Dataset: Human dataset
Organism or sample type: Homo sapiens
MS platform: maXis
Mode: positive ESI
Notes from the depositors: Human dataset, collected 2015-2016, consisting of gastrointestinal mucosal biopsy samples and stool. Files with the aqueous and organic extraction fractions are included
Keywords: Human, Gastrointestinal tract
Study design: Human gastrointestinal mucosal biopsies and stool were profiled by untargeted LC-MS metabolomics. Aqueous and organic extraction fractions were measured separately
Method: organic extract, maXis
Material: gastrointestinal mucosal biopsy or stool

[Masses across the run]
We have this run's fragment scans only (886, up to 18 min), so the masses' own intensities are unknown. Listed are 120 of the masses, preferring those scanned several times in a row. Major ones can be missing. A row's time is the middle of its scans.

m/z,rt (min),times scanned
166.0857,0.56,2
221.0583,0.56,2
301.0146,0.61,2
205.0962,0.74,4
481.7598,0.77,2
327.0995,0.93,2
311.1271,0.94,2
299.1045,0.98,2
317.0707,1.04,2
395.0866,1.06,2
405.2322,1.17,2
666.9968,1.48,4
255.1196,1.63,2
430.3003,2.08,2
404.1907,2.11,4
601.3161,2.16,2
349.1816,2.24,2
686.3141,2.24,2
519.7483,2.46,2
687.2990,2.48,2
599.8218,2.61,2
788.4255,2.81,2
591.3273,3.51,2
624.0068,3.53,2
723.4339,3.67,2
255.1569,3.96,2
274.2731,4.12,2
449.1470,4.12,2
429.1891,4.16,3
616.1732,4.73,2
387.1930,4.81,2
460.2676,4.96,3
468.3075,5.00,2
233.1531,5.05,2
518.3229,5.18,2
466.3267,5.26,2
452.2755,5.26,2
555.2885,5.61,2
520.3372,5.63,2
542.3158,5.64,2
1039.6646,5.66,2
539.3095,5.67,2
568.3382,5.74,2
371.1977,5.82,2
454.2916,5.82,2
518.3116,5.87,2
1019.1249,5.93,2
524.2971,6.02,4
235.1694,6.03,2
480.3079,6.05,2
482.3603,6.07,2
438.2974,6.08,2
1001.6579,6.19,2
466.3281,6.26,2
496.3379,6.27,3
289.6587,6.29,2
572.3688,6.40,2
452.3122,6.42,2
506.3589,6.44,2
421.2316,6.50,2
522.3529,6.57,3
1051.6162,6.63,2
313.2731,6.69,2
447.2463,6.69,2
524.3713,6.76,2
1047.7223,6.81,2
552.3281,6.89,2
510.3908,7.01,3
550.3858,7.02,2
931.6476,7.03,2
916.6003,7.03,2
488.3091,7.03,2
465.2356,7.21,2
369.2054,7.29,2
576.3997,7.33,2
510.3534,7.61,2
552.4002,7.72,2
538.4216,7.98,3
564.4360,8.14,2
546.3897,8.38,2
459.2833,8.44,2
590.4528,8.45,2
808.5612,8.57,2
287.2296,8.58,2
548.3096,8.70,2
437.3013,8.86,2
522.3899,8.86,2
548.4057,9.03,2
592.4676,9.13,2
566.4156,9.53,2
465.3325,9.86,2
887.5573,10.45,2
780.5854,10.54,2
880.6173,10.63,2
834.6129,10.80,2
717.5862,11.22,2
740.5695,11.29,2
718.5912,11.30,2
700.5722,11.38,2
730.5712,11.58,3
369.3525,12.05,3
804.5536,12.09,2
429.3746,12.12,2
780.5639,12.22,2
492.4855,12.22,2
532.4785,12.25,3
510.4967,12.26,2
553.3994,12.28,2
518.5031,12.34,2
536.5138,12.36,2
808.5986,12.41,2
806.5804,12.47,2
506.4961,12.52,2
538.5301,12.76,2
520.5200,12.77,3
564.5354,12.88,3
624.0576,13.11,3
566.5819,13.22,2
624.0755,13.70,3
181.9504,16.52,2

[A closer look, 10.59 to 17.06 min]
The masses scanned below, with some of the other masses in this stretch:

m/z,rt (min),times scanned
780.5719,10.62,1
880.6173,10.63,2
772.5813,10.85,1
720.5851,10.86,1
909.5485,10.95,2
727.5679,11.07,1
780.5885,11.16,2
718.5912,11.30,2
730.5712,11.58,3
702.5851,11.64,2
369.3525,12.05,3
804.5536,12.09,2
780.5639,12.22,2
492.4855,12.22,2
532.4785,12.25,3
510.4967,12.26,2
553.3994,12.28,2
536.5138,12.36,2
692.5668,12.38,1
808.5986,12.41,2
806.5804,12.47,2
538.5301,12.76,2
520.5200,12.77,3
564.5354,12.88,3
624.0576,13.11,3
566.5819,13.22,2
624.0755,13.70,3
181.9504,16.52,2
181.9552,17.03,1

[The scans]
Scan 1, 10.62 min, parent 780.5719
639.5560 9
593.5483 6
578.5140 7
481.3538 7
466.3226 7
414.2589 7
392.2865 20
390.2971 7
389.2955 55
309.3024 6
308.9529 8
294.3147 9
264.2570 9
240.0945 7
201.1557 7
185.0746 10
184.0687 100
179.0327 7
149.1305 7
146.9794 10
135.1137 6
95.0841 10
Tentative composition C41H83NO10P+. Some main peaks are unassigned, so the spectrum may be mixed.

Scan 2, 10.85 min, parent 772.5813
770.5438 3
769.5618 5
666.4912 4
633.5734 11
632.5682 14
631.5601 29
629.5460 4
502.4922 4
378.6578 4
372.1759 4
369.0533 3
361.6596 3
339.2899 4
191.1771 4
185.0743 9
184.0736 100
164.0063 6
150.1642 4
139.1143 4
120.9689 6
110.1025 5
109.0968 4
Ion formula C43H83NO8P+; adduct and structure open.
Peak formulas, by exact mass: 120.9689 C2H2O4P+ | 184.0736 C5H15NO4P+ | 631.5601 C41H75O4+ | 632.5682 C37H79NO4P+

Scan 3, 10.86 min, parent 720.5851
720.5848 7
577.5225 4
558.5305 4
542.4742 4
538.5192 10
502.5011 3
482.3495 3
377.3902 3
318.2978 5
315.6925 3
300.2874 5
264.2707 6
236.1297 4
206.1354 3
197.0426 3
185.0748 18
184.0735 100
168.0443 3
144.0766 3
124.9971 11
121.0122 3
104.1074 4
Probably PC O-32:0, C40H82NO7P, as [M+H]+.
Peak formulas, by exact mass: 104.1074 C5H14NO+ | 184.0735 C5H15NO4P+ | 300.2874 C18H38NO2+ | 318.2978 C18H40NO3+ | 538.5192 C34H68NO3+ | 720.5848 precursor

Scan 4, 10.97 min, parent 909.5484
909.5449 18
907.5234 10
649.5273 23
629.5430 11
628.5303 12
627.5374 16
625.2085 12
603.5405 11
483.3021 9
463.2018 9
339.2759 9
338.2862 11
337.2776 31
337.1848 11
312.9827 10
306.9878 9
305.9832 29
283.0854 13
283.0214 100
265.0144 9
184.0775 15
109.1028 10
A weak lead: PI 38:4, C47H83O13P, [M+Na]+. A better scan would help confirm this.
Peak formulas, by exact mass: 265.0144 C6H10NaO10+ | 337.1848 C15H29O8+ | 909.5449 precursor

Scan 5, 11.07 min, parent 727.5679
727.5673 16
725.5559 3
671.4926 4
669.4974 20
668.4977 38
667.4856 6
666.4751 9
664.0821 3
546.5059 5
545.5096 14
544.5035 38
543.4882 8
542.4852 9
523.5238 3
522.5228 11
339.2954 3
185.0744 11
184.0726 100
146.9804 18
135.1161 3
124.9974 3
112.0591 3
Ion formula C39H81N2NaO6P+; adduct and structure open.
Peak formulas, by exact mass: 522.5228 C34H68NO2+ | 668.4977 C36H72NNaO6P+ (loss of C3H9N) | 727.5673 precursor

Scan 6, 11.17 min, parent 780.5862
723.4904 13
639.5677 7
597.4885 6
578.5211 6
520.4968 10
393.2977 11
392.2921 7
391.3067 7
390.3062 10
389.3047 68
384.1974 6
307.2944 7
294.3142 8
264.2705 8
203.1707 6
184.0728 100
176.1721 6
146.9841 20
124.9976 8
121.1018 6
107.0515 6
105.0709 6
Ion formula C45H83NO7P+; adduct and structure open. Class: Glycerophospholipids.
Peak formulas, by exact mass: 146.9841 C4H4O4P+ | 184.0728 C5H15NO4P+ | 294.3142 C20H40N+ | 389.3047 C25H41O3+ | 393.2977 C24H41O4+ | 639.5677 C43H75O3+

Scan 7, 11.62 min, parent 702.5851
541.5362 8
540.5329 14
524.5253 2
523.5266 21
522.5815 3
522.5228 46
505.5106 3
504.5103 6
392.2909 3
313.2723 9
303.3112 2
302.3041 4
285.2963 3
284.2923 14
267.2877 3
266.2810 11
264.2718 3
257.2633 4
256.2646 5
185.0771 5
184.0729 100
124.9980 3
Mass differences fit C6H10O5 to 540.5329, C6H12O6 to 522.5228.

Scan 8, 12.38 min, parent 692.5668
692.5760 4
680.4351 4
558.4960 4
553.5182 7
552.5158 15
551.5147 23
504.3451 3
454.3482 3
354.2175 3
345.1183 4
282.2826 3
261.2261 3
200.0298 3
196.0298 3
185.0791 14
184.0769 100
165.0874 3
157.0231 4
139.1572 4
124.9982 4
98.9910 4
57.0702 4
Tentative composition C37H79N3O6P+.

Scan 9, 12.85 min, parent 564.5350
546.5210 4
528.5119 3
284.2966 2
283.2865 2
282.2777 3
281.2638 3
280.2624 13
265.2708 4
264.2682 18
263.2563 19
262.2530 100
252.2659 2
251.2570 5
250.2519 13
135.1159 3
C36H70NO3+; most likely C36H69NO3 as [M+H]+. No structure assigned. Class: Sphingolipids.
Peak formulas, by exact mass: 250.2519 C17H32N+ | 262.2530 C18H32N+ | 264.2682 C18H34N+ | 280.2624 C18H34NO+ | 546.5210 C36H68NO2+ (loss of H2O)

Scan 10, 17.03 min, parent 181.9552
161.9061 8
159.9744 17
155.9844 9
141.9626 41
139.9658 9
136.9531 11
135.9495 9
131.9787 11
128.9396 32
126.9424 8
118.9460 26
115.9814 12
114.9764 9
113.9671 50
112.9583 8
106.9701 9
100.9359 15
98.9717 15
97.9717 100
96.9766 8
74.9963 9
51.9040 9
Likely inorganic or metal-containing ion.

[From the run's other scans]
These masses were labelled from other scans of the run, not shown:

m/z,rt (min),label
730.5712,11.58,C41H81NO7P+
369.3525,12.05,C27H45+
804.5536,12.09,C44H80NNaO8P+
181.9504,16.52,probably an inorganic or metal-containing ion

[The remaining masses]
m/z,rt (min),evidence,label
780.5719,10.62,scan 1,tentatively C41H83NO10P+ (the spectrum may be mixed)
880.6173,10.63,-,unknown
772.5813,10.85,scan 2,C43H83NO8P+
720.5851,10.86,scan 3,"likely PC O-32:0, C40H82NO7P [M+H]+"
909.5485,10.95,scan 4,"tentatively PI 38:4, C47H83O13P [M+Na]+"
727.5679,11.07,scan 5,C39H81N2NaO6P+
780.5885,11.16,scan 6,C45H83NO7P+
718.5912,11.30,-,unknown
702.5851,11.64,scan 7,unknown
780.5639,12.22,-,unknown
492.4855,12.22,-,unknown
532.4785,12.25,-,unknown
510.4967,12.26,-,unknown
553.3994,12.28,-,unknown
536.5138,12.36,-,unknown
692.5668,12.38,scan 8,tentatively C37H79N3O6P+
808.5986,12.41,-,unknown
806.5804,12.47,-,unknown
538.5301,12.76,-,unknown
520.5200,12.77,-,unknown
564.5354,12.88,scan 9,probably C36H69NO3 [M+H]+
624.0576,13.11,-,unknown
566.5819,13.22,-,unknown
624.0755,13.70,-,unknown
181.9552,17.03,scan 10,probably an inorganic or metal-containing ion